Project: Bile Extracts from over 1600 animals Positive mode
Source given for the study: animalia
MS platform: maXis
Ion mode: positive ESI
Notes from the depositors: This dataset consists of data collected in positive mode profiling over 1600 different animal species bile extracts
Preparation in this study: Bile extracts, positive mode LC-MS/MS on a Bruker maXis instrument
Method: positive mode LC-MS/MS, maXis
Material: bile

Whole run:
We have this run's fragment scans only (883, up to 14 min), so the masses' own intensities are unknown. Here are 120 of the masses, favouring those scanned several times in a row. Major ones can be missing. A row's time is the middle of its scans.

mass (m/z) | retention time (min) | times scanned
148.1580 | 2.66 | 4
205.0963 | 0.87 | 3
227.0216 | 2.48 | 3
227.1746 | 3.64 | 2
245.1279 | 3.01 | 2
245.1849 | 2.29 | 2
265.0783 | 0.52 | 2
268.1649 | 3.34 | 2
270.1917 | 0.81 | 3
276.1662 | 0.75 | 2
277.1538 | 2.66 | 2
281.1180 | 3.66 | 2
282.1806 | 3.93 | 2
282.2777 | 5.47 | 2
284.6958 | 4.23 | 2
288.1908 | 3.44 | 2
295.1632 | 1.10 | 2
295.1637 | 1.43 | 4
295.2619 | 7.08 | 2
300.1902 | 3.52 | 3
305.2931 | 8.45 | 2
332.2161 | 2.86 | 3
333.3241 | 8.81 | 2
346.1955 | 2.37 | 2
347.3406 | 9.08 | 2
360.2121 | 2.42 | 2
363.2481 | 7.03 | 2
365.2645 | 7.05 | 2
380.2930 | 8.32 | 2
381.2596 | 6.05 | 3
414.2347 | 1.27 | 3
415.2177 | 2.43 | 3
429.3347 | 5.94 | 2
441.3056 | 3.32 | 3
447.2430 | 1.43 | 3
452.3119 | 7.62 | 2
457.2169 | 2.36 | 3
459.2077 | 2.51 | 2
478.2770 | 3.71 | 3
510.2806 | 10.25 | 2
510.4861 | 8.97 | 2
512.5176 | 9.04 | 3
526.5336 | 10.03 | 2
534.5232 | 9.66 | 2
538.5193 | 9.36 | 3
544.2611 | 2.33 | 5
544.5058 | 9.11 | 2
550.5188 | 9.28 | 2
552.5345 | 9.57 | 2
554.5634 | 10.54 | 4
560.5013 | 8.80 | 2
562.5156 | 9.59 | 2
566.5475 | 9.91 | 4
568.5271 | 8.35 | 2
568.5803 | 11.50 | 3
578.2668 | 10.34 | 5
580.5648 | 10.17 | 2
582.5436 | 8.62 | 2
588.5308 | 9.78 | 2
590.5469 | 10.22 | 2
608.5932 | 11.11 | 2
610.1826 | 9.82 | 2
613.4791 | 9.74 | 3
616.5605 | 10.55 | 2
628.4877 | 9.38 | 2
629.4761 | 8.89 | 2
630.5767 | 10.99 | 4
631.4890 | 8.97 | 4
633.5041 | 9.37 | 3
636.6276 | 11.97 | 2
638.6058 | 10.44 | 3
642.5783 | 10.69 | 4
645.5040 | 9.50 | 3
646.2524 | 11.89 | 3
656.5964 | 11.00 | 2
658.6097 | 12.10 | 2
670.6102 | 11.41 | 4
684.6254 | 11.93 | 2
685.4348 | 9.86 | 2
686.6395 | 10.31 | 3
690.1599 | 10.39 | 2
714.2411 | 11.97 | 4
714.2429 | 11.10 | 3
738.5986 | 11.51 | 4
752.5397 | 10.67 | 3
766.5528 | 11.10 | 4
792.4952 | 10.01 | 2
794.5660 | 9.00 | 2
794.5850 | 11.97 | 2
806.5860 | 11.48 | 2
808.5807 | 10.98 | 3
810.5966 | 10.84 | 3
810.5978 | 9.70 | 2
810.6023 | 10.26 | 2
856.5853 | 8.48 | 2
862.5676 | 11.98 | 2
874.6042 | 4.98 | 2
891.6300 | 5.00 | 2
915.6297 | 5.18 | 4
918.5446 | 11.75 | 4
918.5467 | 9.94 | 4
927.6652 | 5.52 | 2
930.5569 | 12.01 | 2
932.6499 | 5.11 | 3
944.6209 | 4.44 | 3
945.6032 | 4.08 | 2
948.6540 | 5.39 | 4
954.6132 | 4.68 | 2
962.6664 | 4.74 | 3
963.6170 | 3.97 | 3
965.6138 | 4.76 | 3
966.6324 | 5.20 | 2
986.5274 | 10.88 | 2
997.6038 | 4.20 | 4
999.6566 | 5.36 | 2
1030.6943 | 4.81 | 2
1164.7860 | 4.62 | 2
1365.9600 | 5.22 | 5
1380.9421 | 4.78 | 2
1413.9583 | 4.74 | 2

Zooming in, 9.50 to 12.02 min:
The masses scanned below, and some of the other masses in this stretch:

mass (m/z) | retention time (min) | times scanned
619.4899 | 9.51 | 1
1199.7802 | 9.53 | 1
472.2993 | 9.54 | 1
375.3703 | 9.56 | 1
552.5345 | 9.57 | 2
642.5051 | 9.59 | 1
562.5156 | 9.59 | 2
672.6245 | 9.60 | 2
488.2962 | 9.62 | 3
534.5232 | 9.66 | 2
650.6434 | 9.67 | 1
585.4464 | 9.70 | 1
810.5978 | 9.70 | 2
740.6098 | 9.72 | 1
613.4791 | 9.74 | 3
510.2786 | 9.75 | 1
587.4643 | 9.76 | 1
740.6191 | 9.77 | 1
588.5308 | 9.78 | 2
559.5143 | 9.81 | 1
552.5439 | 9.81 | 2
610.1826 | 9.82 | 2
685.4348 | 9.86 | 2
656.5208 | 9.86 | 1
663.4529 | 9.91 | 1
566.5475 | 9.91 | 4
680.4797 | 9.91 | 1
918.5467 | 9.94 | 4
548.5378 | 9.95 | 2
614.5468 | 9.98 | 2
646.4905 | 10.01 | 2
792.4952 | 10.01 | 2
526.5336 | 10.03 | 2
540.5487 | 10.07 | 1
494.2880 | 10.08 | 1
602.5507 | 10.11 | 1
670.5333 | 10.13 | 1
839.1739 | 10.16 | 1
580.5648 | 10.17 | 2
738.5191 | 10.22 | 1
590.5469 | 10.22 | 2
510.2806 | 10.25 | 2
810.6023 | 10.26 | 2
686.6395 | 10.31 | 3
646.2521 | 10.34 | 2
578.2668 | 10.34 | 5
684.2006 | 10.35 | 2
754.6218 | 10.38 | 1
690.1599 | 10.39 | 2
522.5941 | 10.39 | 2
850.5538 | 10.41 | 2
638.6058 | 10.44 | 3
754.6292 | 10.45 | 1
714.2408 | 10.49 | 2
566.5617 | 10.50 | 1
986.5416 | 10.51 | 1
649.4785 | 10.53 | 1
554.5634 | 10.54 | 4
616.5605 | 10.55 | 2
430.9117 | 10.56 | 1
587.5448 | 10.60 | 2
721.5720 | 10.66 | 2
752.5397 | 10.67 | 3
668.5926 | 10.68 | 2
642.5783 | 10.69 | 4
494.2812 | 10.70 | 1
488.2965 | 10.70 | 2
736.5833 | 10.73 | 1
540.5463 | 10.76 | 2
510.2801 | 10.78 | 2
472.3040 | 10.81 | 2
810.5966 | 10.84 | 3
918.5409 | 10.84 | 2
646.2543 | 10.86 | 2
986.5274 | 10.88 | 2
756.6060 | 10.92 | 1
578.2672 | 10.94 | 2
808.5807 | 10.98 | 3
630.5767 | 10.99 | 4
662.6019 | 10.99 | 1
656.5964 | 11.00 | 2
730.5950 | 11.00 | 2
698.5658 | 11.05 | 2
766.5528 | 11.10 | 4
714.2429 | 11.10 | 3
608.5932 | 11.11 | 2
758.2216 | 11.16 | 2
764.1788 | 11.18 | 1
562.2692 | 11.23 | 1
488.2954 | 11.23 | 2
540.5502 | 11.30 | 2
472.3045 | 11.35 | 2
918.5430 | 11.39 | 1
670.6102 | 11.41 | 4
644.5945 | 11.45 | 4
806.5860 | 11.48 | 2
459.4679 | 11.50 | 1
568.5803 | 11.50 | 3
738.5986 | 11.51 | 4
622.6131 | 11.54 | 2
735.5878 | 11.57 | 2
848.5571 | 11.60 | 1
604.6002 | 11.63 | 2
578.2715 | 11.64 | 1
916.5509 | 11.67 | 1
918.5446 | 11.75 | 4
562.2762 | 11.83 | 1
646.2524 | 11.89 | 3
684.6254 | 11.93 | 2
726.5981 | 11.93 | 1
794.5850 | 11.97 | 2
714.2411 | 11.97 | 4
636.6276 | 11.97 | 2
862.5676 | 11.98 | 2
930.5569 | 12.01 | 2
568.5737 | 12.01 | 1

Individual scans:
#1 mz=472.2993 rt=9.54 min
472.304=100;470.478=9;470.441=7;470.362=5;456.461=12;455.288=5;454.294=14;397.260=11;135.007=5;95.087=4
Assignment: Tentative composition C26H43NNaO5+. This scan alone may not settle the call.

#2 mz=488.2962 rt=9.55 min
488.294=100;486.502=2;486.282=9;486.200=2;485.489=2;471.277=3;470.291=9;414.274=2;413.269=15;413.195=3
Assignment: [M+Na]+ of C26H43NO6; a weak lead is glycocholic acid, CC(CCC(=O)NCC(=O)O)C1CCC2C3C(O)CC4CC(O)CCC4(C)C3CC(O)C12C or something close to it.

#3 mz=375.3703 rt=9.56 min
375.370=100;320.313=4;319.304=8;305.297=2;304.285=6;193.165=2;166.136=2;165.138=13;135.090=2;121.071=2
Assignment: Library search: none. No formula scored well. Mass differences fit C4H8 to 319.304. Small ions: 165.138 C10H17N2+.

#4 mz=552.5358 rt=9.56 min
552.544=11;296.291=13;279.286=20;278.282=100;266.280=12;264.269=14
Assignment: Ion C35H70NO3+, likely [M+H]+ of C35H69NO3; structure open. Likely class: Sphingolipids.
Annotated peaks:
- 296.291 = C19H38NO+
- 278.282 = C19H36N+
- 264.269 = C18H34N+

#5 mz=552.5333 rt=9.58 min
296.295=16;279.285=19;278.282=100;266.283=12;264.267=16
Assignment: Ion C35H70NO3+, likely [M+H]+ of C35H69NO3; structure open. Likely class: Sphingolipids.
Annotated peaks:
- 296.295 = C19H38NO+
- 278.282 = C19H36N+
- 266.283 = C18H36N+
- 264.267 = C18H34N+

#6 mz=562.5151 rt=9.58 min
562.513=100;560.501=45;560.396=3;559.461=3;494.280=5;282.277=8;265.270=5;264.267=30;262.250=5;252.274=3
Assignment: [M+H]+ of Cer 18:1;O2/18:2, C36H67NO3 (rule-based lipid annotation).
Annotated peaks:
- 562.513 = precursor
- 282.277 = C18H36NO+
- 264.267 = C18H34N+
- 262.250 = C18H32N+

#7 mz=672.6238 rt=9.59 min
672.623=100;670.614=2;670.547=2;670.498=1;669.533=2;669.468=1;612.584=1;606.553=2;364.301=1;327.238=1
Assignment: Ion formula C42H83NNaO3+; adduct and structure open. This ion alone may not settle the call.

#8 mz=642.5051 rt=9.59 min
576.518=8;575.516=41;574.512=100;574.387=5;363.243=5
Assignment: Reads as inorganic or metal-containing ion.

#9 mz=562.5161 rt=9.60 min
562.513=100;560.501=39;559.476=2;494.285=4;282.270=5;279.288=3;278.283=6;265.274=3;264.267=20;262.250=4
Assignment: Ion formula C36H68NO3+; adduct and structure open. This scan alone may not settle the call.

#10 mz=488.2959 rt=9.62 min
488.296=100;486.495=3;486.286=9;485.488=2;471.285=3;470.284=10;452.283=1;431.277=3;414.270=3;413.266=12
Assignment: Likely glycocholic acid, CC(CCC(=O)NCC(=O)O)C1CCC2C3C(O)CC4CC(O)CCC4(C)C3CC(O)C12C or a close isomer (C26H43NO6, [M+Na]+). Likely class: Steroids and steroid derivatives.
Annotated peaks:
- 488.296 = precursor
- 470.284 = C26H41NNaO5+
Ranked candidates for C26H43NO6 [M+Na]+:
- 18% glycocholic acid, CC(CCC(=O)NCC(=O)O)C1CCC2C3C(O)CC4CC(O)CCC4(C)C3CC(O)C12C
- 11% CC(CCC(=O)NCC(=O)O)C1CCC2C3CC(O)C4CC(O)CCC4(C)C3CC(O)C12C
- 5% CC(CCC(=O)NCC(=O)O)C1CCC2C3(O)CCC4CC(O)CCC4(C)C3CC(O)C12C
- 66% none of these

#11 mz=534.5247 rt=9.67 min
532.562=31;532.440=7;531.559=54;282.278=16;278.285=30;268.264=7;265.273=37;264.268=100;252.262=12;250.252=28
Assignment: ceramide; Cer 18:1;O2/17:0; C35H69NO3; [M+H-H2O]+.
Annotated peaks:
- 282.278 = C18H36NO+
- 278.285 = C19H36N+
- 264.268 = C18H34N+
- 250.252 = C17H32N+

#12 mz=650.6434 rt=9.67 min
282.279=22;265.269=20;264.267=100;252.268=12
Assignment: [M+H]+ of Cer 18:1;O2/24:0, C42H83NO3 (rule-based lipid annotation).
Annotated peaks:
- 282.279 = C18H36NO+
- 264.267 = C18H34N+
- 252.268 = C17H34N+

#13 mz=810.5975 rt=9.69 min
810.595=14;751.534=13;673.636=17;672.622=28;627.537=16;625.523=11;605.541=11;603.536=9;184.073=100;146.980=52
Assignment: Ion C46H85NO8P+, likely [M+H]+ of C46H84NO8P; structure open. Likely class: Glycerophospholipids.
Annotated peaks:
- 810.595 = precursor
- 603.536 = C39H71O4+

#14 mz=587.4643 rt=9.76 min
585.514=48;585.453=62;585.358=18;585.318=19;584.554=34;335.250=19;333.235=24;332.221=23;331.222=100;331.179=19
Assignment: Tentative composition C35H64NaO5+. This scan alone may not settle the call.

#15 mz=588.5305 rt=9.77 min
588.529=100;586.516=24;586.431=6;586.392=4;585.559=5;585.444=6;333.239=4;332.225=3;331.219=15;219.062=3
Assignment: Tentative composition C38H70NO3+. This scan alone may not settle the call.

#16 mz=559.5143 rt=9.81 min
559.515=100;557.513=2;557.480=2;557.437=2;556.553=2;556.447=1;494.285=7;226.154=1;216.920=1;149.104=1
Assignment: Ion formula C34H68N2NaO2+; adduct and structure open. This ion alone may not settle the call.

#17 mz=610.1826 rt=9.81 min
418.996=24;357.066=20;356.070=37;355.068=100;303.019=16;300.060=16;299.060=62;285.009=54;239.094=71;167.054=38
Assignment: Reads as siloxane background ion. This scan alone may not settle the call.

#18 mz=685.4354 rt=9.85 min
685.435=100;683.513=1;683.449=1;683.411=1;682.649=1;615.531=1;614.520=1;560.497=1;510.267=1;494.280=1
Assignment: Ion formula C42H63NaO4P+; adduct and structure open. This ion alone may not settle the call.

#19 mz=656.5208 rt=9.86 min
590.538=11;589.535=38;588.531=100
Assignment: Reads as inorganic or metal-containing ion.

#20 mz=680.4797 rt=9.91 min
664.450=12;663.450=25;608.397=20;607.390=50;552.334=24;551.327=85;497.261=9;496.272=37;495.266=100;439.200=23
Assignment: Likely Tris(2,4-di-tert-butylphenyl)phosphate, CC(C)(C)c1ccc(OP(=O)(Oc2ccc(C(C)(C)C)cc2C(C)(C)C)Oc2ccc(C(C)(C)C)cc2C(C)(C)C)c(C(C)(C)C)c1 (C42H63O4P, [M+NH4]+). Likely class: Organic phosphoric acids and derivatives.
Annotated peaks:
- 664.450 = C41H63NO4P+
- 663.450 = C42H64O4P+
- 607.390 = C38H56O4P+
- 551.327 = C34H48O4P+
- 495.266 = C30H40O4P+
- 439.200 = C26H32O4P+
Ranked candidates for C42H63O4P [M+NH4]+:
- 78% Tris(2,4-di-tert-butylphenyl)phosphate, CC(C)(C)c1ccc(OP(=O)(Oc2ccc(C(C)(C)C)cc2C(C)(C)C)Oc2ccc(C(C)(C)C)cc2C(C)(C)C)c(C(C)(C)C)c1
- 22% none of these

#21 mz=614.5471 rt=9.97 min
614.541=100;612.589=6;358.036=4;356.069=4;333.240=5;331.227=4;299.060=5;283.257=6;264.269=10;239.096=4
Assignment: Tentative composition C38H73NNaO3+. This ion alone may not settle the call.

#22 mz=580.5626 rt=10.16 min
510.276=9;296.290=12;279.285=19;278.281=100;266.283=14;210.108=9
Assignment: Tentatively the lipid Cer 37:1;O2 (C37H73NO3, [M+H]+).
Annotated peaks:
- 296.290 = C19H38NO+
- 278.281 = C19H36N+
- 266.283 = C18H36N+

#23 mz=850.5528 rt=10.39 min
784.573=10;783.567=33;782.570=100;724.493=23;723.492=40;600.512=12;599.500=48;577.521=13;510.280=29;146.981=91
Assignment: Tentative composition C45H82NNaO10P+. This ion alone may not settle the call.
Annotated peaks:
- 146.981 = C2H5NaO4P+

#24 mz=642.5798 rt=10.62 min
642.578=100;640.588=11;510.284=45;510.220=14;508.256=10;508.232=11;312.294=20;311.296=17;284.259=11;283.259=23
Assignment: Tentative composition C42H76NO3+. This scan alone may not settle the call.

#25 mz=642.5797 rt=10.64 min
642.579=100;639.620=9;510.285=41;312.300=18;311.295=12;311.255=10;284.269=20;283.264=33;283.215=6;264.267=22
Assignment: Tentative composition C42H76NO3+. This scan alone may not settle the call.

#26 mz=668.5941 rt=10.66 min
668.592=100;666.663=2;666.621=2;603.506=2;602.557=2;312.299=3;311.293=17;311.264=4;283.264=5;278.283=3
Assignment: Tentative composition C44H78NO3+. This scan alone may not settle the call.

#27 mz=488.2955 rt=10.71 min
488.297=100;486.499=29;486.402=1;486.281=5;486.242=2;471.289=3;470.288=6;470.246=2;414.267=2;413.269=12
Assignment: Tentative composition C26H43NNaO6+.

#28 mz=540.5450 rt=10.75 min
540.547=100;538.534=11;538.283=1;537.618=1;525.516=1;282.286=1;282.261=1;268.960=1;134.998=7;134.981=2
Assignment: Reads as inorganic or metal-containing ion. This scan alone may not settle the call.

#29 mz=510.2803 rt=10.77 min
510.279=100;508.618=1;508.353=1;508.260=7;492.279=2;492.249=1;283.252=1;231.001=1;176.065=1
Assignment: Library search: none. Tentative formulas, best first: C23H45NO9P+, score 0.11.

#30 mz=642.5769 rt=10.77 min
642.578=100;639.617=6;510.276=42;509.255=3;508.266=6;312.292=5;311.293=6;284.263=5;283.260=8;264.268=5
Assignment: Tentative composition C42H76NO3+. This scan alone may not settle the call.

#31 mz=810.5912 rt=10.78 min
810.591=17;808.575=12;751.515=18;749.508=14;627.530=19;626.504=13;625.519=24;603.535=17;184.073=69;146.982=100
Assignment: Tentatively the lipid PC 38:4 (C46H84NO8P, [M+H]+). This scan alone may not settle the call.
Annotated peaks:
- 810.591 = precursor
- 627.530 = C41H71O4+
- 625.519 = C41H69O4+
- 603.535 = C39H71O4+
- 146.982 = C4H4O4P+

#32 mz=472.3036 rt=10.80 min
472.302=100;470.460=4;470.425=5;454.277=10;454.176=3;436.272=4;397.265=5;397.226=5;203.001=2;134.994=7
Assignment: Tentative composition C26H43NNaO5+. This scan alone may not settle the call.

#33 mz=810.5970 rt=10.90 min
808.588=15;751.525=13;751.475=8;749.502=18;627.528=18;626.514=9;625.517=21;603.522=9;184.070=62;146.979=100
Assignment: Ion formula C46H85NO8P+; adduct and structure open. This scan alone may not settle the call.

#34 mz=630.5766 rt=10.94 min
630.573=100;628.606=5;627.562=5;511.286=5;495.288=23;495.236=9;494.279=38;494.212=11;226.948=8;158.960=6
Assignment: Tentative composition C39H77NNaO3+. This scan alone may not settle the call.

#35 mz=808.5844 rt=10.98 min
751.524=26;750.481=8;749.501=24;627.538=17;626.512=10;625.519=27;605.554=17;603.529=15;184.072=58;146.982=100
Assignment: Likely the lipid PC 38:5 (C46H82NO8P, [M+H]+).
Annotated peaks:
- 751.524 = C43H76O8P+
- 749.501 = C43H74O8P+
- 625.519 = C41H69O4+
- 605.554 = C36H78O4P+
- 603.529 = C39H71O4+
- 184.072 = C5H15NO4P+
- 146.982 = C4H4O4P+

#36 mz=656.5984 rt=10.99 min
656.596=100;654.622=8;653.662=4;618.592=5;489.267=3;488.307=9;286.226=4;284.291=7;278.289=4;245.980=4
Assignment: Tentative composition C41H79NNaO3+. This ion alone may not settle the call.

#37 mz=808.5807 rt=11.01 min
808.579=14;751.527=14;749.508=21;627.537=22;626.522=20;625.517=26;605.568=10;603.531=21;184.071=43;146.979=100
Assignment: Ion formula C46H83NO8P+; adduct and structure open. Likely class: Glycerophospholipids.
Annotated peaks:
- 808.579 = precursor
- 751.527 = C43H76O8P+
- 749.508 = C43H74O8P+
- 603.531 = C39H71O4+
- 184.071 = C5H15NO4P+

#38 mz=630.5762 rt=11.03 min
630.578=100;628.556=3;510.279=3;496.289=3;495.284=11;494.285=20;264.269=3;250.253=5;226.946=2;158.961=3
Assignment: Tentative composition C39H77NNaO3+. This scan alone may not settle the call.

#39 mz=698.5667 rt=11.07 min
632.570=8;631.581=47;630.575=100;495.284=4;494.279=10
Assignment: Reads as inorganic or metal-containing ion.

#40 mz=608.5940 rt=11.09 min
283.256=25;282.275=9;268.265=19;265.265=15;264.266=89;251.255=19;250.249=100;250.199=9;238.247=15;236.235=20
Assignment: Level 3: Cer 39:1;O2 | C39H77NO3 | [M+H]+.
Annotated peaks:
- 282.275 = C18H36NO+
- 264.266 = C18H34N+
- 250.249 = C17H32N+
- 236.235 = C16H30N+

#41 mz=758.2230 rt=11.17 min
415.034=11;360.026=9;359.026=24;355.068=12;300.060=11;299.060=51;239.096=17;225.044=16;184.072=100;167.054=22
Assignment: Reads as siloxane background ion.

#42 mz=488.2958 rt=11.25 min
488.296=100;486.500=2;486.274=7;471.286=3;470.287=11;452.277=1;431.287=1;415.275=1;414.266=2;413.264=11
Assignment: Likely glycocholic acid, CC(CCC(=O)NCC(=O)O)C1CCC2C3C(O)CC4CC(O)CCC4(C)C3CC(O)C12C or a close isomer (C26H43NO6, [M+Na]+). Likely class: Steroids and steroid derivatives.
Annotated peaks:
- 488.296 = precursor
- 470.287 = C26H41NNaO5+
- 413.264 = C24H38NaO4+
Ranked candidates for C26H43NO6 [M+Na]+:
- 18% glycocholic acid, CC(CCC(=O)NCC(=O)O)C1CCC2C3C(O)CC4CC(O)CCC4(C)C3CC(O)C12C
- 11% CC(CCC(=O)NCC(=O)O)C1CCC2C3CC(O)C4CC(O)CCC4(C)C3CC(O)C12C
- 5% CC(CCC(=O)NCC(=O)O)C1CCC2C3(O)CCC4CC(O)CCC4(C)C3CC(O)C12C
- 66% none of these

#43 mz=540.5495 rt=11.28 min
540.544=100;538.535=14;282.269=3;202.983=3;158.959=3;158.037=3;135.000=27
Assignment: Reads as inorganic or metal-containing ion. This scan alone may not settle the call.

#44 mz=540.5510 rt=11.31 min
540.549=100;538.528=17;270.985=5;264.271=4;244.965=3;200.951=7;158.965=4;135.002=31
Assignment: Reads as inorganic or metal-containing ion.

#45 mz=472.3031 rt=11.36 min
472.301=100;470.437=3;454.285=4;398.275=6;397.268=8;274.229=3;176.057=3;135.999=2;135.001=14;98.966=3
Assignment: Tentative composition C26H43NNaO5+.

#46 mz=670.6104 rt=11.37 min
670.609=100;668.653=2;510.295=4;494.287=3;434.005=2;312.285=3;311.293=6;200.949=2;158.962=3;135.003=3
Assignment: Tentative composition C44H80NO3+. This scan alone may not settle the call.

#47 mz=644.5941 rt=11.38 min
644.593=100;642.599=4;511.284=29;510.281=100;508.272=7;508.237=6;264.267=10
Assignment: Tentative composition C40H79NNaO3+. This ion alone may not settle the call. Much of the strong signal is not assigned to this ion.

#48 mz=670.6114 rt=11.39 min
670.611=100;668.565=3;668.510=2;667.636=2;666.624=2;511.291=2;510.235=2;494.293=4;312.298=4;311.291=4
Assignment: Tentative composition C44H80NO3+. This scan alone may not settle the call.

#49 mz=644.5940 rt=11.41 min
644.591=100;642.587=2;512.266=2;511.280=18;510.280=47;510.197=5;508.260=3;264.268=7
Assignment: Tentative composition C40H79NNaO3+. This ion alone may not settle the call.

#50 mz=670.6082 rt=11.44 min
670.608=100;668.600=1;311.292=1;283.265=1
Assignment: Tentative composition C44H80NO3+. This scan alone may not settle the call.

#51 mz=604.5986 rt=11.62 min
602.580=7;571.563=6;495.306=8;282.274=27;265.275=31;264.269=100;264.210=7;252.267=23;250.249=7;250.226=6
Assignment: Level 3: Cer 18:1;O2/22:0 | C40H79NO3 | [M+H-H2O]+.
Annotated peaks:
- 264.269 = C18H34N+
- 252.267 = C17H34N+

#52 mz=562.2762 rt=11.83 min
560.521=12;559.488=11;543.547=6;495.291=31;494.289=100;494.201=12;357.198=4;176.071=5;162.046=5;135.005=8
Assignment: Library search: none. No formula scored well.

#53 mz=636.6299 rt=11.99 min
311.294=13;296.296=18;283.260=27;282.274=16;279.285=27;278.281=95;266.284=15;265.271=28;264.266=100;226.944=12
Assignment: Lipid: Cer 41:1;O2 (C41H81NO3, [M+H]+).
Annotated peaks:
- 311.294 = C20H39O2+
- 296.296 = C19H38NO+
- 283.260 = C18H35O2+
- 278.281 = C19H36N+
- 266.284 = C18H36N+
- 264.266 = C18H34N+

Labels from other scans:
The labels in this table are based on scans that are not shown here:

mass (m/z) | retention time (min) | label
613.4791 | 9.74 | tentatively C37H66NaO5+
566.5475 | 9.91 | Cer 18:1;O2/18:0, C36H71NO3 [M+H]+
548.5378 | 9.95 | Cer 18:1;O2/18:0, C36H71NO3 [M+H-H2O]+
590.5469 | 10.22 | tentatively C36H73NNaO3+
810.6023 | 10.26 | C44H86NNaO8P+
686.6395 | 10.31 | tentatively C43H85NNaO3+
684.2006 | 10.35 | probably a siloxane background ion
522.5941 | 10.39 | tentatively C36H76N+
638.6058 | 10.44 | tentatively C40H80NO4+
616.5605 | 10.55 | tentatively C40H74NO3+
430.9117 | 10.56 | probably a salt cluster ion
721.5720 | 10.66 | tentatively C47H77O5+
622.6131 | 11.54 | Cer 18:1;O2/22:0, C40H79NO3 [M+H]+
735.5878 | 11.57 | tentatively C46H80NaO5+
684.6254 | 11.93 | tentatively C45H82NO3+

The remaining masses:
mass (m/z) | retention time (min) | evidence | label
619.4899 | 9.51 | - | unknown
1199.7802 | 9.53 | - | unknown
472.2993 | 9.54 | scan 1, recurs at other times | tentatively C26H43NNaO5+ (perhaps background, or a peak's tail)
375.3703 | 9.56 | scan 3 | unknown
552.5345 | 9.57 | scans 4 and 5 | probably C35H69NO3 [M+H]+
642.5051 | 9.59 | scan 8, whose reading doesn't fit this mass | unknown
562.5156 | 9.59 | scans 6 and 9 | Cer 18:1;O2/18:2, C36H67NO3 [M+H]+
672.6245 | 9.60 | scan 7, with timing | probably [M+Na]+ of the molecule that gives 650.6434 (Cer 18:1;O2/24:0)
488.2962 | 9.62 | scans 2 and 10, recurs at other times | likely glycocholic acid or an isomer, C26H43NO6 [M+Na]+ (perhaps background, or a peak's tail)
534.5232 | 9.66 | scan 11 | Cer 18:1;O2/17:0, C35H69NO3 [M+H-H2O]+
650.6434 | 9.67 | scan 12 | Cer 18:1;O2/24:0, C42H83NO3 [M+H]+
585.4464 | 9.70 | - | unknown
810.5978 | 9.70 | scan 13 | probably C46H84NO8P [M+H]+
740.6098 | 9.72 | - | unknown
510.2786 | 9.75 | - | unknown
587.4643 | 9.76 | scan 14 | tentatively C35H64NaO5+
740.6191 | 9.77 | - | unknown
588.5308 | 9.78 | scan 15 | tentatively C38H70NO3+
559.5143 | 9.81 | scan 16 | probably C34H68N2NaO2+
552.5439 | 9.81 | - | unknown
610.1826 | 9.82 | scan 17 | probably a siloxane background ion
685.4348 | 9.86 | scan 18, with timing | probably [M+Na]+ of the molecule that gives 680.4797 (likely Tris(2,4-di-tert-butylphenyl)phosphate), usually a lab contaminant
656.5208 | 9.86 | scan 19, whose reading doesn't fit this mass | unknown
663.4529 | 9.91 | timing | probably [M+H]+ of the molecule that gives 680.4797 (likely Tris(2,4-di-tert-butylphenyl)phosphate), usually a lab contaminant
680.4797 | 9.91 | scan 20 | likely Tris(2,4-di-tert-butylphenyl)phosphate, C42H63O4P [M+NH4]+, usually a lab contaminant
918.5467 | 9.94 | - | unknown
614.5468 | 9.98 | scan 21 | tentatively C38H73NNaO3+
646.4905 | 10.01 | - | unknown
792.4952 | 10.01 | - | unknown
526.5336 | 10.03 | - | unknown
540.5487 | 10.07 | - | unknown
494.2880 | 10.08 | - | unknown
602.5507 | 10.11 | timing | probably [M+Na]+ of the molecule that gives 580.5648 (tentatively Cer 37:1;O2)
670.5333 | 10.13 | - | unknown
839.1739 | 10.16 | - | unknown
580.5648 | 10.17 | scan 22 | tentatively Cer 37:1;O2, C37H73NO3 [M+H]+
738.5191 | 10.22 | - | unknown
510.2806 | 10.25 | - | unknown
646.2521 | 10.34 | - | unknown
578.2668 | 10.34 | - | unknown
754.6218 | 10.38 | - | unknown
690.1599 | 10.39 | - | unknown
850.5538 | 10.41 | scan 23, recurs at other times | tentatively C45H82NNaO10P+ (perhaps background, or a peak's tail)
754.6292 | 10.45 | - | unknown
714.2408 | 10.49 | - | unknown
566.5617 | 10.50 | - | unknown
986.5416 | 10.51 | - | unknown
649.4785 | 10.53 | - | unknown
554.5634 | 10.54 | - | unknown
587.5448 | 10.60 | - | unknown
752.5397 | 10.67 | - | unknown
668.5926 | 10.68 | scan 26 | tentatively C44H78NO3+
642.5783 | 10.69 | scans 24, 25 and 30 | tentatively C42H76NO3+
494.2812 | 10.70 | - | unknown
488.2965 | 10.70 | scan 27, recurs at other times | tentatively C26H43NNaO6+ (perhaps background, or a peak's tail)
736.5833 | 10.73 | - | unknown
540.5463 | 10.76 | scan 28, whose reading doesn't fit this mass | unknown
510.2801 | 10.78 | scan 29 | unknown
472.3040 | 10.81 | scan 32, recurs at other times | tentatively C26H43NNaO5+ (perhaps background, or a peak's tail)
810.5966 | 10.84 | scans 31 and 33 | tentatively PC 38:4, C46H84NO8P [M+H]+
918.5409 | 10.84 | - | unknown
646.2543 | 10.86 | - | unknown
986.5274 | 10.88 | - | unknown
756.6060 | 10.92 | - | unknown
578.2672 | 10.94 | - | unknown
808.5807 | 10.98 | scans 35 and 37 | likely PC 38:5, C46H82NO8P [M+H]+
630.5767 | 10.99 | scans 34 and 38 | tentatively C39H77NNaO3+
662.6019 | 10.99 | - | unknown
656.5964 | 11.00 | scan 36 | tentatively C41H79NNaO3+
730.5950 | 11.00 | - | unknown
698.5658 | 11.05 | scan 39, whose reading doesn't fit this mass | unknown
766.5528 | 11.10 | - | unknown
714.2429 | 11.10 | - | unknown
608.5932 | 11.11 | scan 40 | Cer 39:1;O2, C39H77NO3 [M+H]+
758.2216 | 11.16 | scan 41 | probably a siloxane background ion
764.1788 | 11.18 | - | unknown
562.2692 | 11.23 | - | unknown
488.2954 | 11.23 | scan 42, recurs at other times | likely glycocholic acid or an isomer, C26H43NO6 [M+Na]+ (perhaps background, or a peak's tail)
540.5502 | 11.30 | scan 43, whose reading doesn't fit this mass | unknown
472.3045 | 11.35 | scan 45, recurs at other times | tentatively C26H43NNaO5+ (perhaps background, or a peak's tail)
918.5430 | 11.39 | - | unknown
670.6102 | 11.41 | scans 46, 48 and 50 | tentatively C44H80NO3+
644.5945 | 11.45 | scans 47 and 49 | tentatively C40H79NNaO3+ (the spectrum may be mixed)
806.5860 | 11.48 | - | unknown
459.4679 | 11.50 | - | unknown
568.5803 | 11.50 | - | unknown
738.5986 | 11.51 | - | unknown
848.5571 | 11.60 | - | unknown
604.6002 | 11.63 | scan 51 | Cer 18:1;O2/22:0, C40H79NO3 [M+H-H2O]+
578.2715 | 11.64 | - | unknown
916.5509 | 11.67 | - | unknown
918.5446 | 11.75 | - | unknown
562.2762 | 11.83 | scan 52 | unknown
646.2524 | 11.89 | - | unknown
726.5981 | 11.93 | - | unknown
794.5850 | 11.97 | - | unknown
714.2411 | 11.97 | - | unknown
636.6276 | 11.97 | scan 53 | Cer 41:1;O2, C41H81NO3 [M+H]+
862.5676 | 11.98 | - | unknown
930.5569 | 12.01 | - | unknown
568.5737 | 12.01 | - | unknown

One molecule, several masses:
- At 9.67 min, 2 masses probably come from one molecule, Cer 18:1;O2/24:0 (C42H83NO3): 650.6434 [M+H]+ and 672.6245 [M+Na]+.
- At 9.91 min, 3 masses probably come from one molecule, likely Tris(2,4-di-tert-butylphenyl)phosphate (C42H63O4P), usually a lab contaminant: 680.4797 [M+NH4]+, 663.4529 [M+H]+ and 685.4348 [M+Na]+.
- At 10.17 min, 2 masses probably come from one molecule, tentatively Cer 37:1;O2 (C37H73NO3): 580.5648 [M+H]+ and 602.5507 [M+Na]+.